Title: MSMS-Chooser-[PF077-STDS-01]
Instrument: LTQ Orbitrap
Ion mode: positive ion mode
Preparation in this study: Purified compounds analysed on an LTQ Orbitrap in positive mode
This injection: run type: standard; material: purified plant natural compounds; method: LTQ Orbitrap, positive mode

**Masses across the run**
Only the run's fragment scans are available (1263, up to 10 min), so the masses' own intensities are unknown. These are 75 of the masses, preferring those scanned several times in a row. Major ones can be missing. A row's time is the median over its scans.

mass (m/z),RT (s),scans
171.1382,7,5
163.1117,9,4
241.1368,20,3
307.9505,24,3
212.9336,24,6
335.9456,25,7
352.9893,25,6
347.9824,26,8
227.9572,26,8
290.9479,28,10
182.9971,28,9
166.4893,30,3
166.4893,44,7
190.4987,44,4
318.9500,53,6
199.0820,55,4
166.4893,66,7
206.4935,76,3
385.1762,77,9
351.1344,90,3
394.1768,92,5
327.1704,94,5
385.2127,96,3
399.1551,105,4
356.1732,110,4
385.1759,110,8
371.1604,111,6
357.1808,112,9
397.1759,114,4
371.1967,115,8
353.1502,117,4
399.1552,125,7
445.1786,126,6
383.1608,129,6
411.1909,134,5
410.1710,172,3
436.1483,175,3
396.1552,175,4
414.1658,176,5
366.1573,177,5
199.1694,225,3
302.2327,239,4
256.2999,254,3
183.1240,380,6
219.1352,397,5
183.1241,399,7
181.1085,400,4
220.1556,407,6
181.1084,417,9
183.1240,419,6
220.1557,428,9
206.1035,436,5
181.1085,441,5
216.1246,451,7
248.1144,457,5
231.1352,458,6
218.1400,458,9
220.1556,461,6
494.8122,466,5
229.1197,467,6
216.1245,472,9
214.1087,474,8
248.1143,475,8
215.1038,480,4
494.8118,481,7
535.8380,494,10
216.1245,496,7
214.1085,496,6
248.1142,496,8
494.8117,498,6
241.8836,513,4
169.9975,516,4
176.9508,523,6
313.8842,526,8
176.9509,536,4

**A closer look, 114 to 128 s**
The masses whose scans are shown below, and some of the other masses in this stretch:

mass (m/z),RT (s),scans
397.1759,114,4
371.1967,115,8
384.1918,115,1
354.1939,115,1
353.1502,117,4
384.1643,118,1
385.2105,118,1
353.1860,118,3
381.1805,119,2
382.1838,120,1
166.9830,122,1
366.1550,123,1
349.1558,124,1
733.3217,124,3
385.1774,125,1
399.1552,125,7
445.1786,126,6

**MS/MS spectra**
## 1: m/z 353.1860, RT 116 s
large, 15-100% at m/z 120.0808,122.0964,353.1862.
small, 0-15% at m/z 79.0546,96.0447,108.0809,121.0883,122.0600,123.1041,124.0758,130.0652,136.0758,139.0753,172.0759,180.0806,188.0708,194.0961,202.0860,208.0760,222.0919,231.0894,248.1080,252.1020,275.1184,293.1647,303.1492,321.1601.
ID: Ion C21H25N2O3+, likely [M+H]+ of C21H24N2O3; structure open. Confidence 0.83.
Assigned peaks:
- m/z 79.0546 C6H7+
- m/z 96.0447 C5H6NO+
- m/z 108.0809 C7H10N+
- m/z 120.0808 C8H10N+
- m/z 122.0600 C7H8NO+
- m/z 122.0964 C8H12N+
- m/z 124.0758 C7H10NO+
- m/z 130.0652 C9H8N+
- m/z 136.0758 C8H10NO+
- m/z 139.0753 C8H11O2+
- m/z 172.0759 C11H10NO+
- m/z 180.0806 C13H10N+
- m/z 188.0708 C11H10NO2+
- m/z 194.0961 C14H12N+
- m/z 202.0860 C12H12NO2+
- m/z 208.0760 C14H10NO+
- m/z 222.0919 C15H12NO+
- m/z 248.1080 C17H14NO+
- m/z 252.1020 C16H14NO2+
- m/z 275.1184 C18H15N2O+
- m/z 293.1647 C19H21N2O+ loss of C2H4O2
- m/z 303.1492 C20H19N2O+
- m/z 321.1601 C20H21N2O2+ loss of CH4O
- m/z 353.1862 C21H25N2O3+ precursor

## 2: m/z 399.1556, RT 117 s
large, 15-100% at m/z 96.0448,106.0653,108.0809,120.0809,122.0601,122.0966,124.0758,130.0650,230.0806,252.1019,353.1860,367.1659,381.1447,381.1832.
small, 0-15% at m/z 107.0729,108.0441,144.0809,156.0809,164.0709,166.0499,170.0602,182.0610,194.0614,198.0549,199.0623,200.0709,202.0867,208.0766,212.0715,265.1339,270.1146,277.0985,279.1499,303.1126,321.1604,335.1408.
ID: Best ion formula, uncertain: C21H23N2O6+. Confidence 0.57.
Assigned peaks:
- m/z 96.0448 C5H6NO+
- m/z 106.0653 C7H8N+
- m/z 108.0441 C6H6NO+
- m/z 108.0809 C7H10N+
- m/z 120.0809 C8H10N+
- m/z 122.0601 C7H8NO+
- m/z 122.0966 C8H12N+
- m/z 124.0758 C7H10NO+
- m/z 130.0650 C9H8N+
- m/z 144.0809 C10H10N+
- m/z 156.0809 C11H10N+
- m/z 164.0709 C9H10NO2+
- m/z 166.0499 C8H8NO3+
- m/z 170.0602 C11H8NO+
- m/z 182.0610 C12H8NO+
- m/z 194.0614 C13H8NO+
- m/z 198.0549 C12H8NO2+
- m/z 200.0709 C12H10NO2+
- m/z 202.0867 C12H12NO2+
- m/z 208.0766 C14H10NO+
- m/z 212.0715 C13H10NO2+
- m/z 230.0806 C13H12NO3+
- m/z 252.1019 C16H14NO2+
- m/z 265.1339 C17H17N2O+
- m/z 277.0985 C17H13N2O2+
- m/z 279.1499 C18H19N2O+
- m/z 303.1126 C19H15N2O2+
- m/z 321.1604 C20H21N2O2+ loss of CH2O4
- m/z 335.1408 C20H19N2O3+ loss of CH2O2 + H2O
- m/z 381.1447 C21H21N2O5+ loss of H2O

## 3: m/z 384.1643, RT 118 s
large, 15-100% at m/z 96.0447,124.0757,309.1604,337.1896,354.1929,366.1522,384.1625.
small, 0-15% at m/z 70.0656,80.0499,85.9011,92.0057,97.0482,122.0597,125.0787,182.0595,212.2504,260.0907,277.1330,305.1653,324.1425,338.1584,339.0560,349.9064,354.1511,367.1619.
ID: Best ion formula, uncertain: C21H23N2O5+. The selected precursor is its M+1 isotope peak.

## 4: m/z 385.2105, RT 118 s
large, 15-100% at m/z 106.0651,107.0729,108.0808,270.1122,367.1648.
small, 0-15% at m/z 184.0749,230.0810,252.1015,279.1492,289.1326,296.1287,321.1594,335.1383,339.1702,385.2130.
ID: Low-mass fragments fit 108.0808 C7H10N+, 106.0651 C7H8N+.

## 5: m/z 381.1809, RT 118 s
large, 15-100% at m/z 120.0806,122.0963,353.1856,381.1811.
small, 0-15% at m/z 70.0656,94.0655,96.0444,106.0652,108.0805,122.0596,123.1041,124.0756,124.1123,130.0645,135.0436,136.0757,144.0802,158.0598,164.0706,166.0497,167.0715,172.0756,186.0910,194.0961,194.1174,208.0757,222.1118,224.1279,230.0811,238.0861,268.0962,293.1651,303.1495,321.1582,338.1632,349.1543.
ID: Ion C22H25N2O4+, likely [M+H]+ of C22H24N2O4; structure open. Confidence 0.84.
Assigned peaks:
- m/z 70.0656 C4H8N+
- m/z 94.0655 C6H8N+
- m/z 96.0444 C5H6NO+
- m/z 106.0652 C7H8N+
- m/z 108.0805 C7H10N+
- m/z 120.0806 C8H10N+
- m/z 122.0596 C7H8NO+
- m/z 122.0963 C8H12N+
- m/z 124.0756 C7H10NO+
- m/z 124.1123 C8H14N+
- m/z 130.0645 C9H8N+
- m/z 135.0436 C8H7O2+
- m/z 136.0757 C8H10NO+
- m/z 144.0802 C10H10N+
- m/z 158.0598 C10H8NO+
- m/z 164.0706 C9H10NO2+
- m/z 166.0497 C8H8NO3+
- m/z 167.0715 C9H11O3+
- m/z 172.0756 C11H10NO+
- m/z 186.0910 C12H12NO+
- m/z 194.0961 C14H12N+
- m/z 194.1174 C11H16NO2+
- m/z 208.0757 C14H10NO+
- m/z 222.1118 C12H16NO3+
- m/z 224.1279 C12H18NO3+
- m/z 230.0811 C13H12NO3+
- m/z 238.0861 C15H12NO2+
- m/z 268.0962 C16H14NO3+
- m/z 293.1651 C19H21N2O+ loss of C3H4O3
- m/z 303.1495 C20H19N2O+ loss of C2H6O3
- m/z 321.1582 C20H21N2O2+ loss of C2H4O2
- m/z 349.1543 C21H21N2O3+ loss of CH4O
- m/z 353.1856 C21H25N2O3+ loss of CO
- m/z 381.1811 C22H25N2O4+ precursor

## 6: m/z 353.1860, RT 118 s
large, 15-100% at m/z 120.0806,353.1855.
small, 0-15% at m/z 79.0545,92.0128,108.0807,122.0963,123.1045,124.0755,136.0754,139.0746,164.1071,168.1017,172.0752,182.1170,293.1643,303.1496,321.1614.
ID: Ion C21H25N2O3+, likely [M+H]+ of C21H24N2O3; structure open. Confidence 0.85.
Assigned peaks:
- m/z 79.0545 C6H7+
- m/z 108.0807 C7H10N+
- m/z 120.0806 C8H10N+
- m/z 122.0963 C8H12N+
- m/z 124.0755 C7H10NO+
- m/z 136.0754 C8H10NO+
- m/z 139.0746 C8H11O2+
- m/z 164.1071 C10H14NO+
- m/z 168.1017 C9H14NO2+
- m/z 172.0752 C11H10NO+
- m/z 182.1170 C10H16NO2+
- m/z 293.1643 C19H21N2O+ loss of C2H4O2
- m/z 303.1496 C20H19N2O+
- m/z 321.1614 C20H21N2O2+ loss of CH4O
- m/z 353.1855 C21H25N2O3+ precursor

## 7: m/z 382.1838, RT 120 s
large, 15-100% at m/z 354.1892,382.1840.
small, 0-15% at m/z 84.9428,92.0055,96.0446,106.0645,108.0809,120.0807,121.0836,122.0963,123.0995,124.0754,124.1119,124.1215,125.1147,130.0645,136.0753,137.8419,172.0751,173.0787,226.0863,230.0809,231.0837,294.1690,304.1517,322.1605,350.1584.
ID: The ion is C22H25N2O4+. The selected precursor is its M+1 isotope peak.

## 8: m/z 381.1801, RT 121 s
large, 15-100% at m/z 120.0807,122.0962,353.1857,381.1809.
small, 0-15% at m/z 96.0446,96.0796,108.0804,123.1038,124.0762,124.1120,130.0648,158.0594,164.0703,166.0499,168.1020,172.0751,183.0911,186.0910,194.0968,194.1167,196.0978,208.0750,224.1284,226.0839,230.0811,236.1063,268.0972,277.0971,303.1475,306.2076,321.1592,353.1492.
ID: Ion C22H25N2O4+, likely [M+H]+ of C22H24N2O4; structure open. Confidence 0.86.
Assigned peaks:
- m/z 96.0446 C5H6NO+
- m/z 96.0796 C6H10N+
- m/z 108.0804 C7H10N+
- m/z 120.0807 C8H10N+
- m/z 122.0962 C8H12N+
- m/z 124.0762 C7H10NO+
- m/z 124.1120 C8H14N+
- m/z 130.0648 C9H8N+
- m/z 158.0594 C10H8NO+
- m/z 164.0703 C9H10NO2+
- m/z 166.0499 C8H8NO3+
- m/z 168.1020 C9H14NO2+
- m/z 172.0751 C11H10NO+
- m/z 183.0911 C12H11N2+
- m/z 186.0910 C12H12NO+
- m/z 194.0968 C14H12N+
- m/z 194.1167 C11H16NO2+
- m/z 196.0978 C10H14NO3+
- m/z 208.0750 C14H10NO+
- m/z 224.1284 C12H18NO3+
- m/z 230.0811 C13H12NO3+
- m/z 236.1063 C16H14NO+
- m/z 268.0972 C16H14NO3+
- m/z 277.0971 C17H13N2O2+
- m/z 303.1475 C20H19N2O+ loss of C2H6O3
- m/z 321.1592 C20H21N2O2+ loss of C2H4O2
- m/z 353.1492 C20H21N2O4+ loss of C2H4
- m/z 353.1857 C21H25N2O3+ loss of CO
- m/z 381.1809 C22H25N2O4+ precursor

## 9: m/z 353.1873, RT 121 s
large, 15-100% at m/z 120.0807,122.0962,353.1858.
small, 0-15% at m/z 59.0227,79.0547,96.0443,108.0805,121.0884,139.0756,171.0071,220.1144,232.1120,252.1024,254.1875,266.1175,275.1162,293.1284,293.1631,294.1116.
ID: Ion C21H25N2O3+, likely [M+H]+ of C21H24N2O3; structure open. Confidence 0.83.
Assigned peaks:
- m/z 79.0547 C6H7+
- m/z 96.0443 C5H6NO+
- m/z 108.0805 C7H10N+
- m/z 120.0807 C8H10N+
- m/z 122.0962 C8H12N+
- m/z 139.0756 C8H11O2+
- m/z 232.1120 C17H14N+
- m/z 252.1024 C16H14NO2+
- m/z 266.1175 C17H16NO2+ loss of C4H9NO
- m/z 275.1162 C18H15N2O+
- m/z 293.1284 C18H17N2O2+ loss of C3H8O
- m/z 293.1631 C19H21N2O+ loss of C2H4O2
- m/z 294.1116 C18H16NO3+ loss of C3H9N
- m/z 353.1858 C21H25N2O3+ precursor

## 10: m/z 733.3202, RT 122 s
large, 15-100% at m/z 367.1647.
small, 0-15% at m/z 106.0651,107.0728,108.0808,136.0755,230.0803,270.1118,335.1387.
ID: The ion at 367.1647 would be the monomer if this is a proton-bound dimer. Low-mass fragments fit 108.0808 C7H10N+, 106.0651 C7H8N+.

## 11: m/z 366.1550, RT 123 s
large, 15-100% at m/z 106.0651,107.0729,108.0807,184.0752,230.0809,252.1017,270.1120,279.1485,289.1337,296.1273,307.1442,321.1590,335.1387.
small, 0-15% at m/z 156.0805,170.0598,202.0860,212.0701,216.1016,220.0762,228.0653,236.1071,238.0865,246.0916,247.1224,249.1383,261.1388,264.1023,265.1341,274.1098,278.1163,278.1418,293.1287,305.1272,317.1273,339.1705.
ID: Low-mass fragments fit 156.0805 C11H10N+, 108.0807 C7H10N+, 106.0651 C7H8N+.

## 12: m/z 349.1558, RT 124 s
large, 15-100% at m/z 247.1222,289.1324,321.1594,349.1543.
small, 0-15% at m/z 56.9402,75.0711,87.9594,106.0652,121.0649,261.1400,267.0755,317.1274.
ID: Best ion formula, uncertain: C21H21N2O3+. Confidence 0.68.
Assigned peaks:
- m/z 106.0652 C7H8N+
- m/z 121.0649 C8H9O+
- m/z 247.1222 C17H15N2+
- m/z 261.1400 C18H17N2+ loss of C3H4O3
- m/z 267.0755 C15H11N2O3+ loss of C6H10
- m/z 289.1324 C19H17N2O+ loss of C2H4O2
- m/z 317.1274 C20H17N2O2+ loss of CH4O
- m/z 321.1594 C20H21N2O2+ loss of CO
- m/z 349.1543 C21H21N2O3+ precursor

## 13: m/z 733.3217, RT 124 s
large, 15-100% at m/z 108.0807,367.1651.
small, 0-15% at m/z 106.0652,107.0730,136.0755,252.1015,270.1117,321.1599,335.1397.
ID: The ion at 367.1651 would be the monomer if this is a proton-bound dimer. Low-mass fragments fit 108.0807 C7H10N+, 106.0652 C7H8N+.

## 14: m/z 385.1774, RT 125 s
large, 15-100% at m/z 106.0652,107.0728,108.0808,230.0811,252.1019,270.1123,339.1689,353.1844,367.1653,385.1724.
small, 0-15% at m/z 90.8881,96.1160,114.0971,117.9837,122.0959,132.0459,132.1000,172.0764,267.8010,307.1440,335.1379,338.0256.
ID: Ion C21H25N2O5+, likely [M+H]+ of C21H24N2O5; structure open. Confidence 0.95.
Assigned peaks:
- m/z 106.0652 C7H8N+
- m/z 108.0808 C7H10N+
- m/z 122.0959 C8H12N+
- m/z 172.0764 C11H10NO+
- m/z 230.0811 C13H12NO3+
- m/z 252.1019 C16H14NO2+
- m/z 270.1123 C16H16NO3+
- m/z 307.1440 C19H19N2O2+ loss of C2H6O3
- m/z 335.1379 C20H19N2O3+
- m/z 339.1689 C20H23N2O3+ loss of CH2O2
- m/z 367.1653 C21H23N2O4+ loss of H2O
- m/z 385.1724 C21H25N2O5+ precursor

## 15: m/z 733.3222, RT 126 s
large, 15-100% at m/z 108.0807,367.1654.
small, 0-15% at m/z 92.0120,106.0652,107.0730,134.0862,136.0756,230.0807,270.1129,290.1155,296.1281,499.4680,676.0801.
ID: The ion at 367.1654 would be the monomer if this is a proton-bound dimer. Low-mass fragments fit 108.0807 C7H10N+, 106.0652 C7H8N+.

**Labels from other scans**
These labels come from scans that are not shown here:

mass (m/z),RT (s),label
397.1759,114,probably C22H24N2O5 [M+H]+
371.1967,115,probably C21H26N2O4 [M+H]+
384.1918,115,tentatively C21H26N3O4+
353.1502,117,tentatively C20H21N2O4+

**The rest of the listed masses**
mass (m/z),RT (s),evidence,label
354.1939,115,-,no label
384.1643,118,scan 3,perhaps an isotope peak of C21H23N2O5+
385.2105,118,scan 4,no label
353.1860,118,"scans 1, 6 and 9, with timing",probably [M+H-H2O]+ of the molecule that gives 371.1967 (C21H26N2O4)
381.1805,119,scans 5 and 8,probably C22H24N2O4 [M+H]+
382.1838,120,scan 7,perhaps an isotope peak of C22H25N2O4+
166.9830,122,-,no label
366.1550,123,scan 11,no label
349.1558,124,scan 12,tentatively C21H21N2O3+
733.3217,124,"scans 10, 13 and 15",no label
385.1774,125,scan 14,probably C21H24N2O5 [M+H]+
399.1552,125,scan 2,tentatively C21H23N2O6+
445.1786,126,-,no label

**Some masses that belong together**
- At 115 s, 2 masses probably come from one molecule, C21H26N2O4: 371.1967 [M+H]+ and 353.1860 [M+H-H2O]+.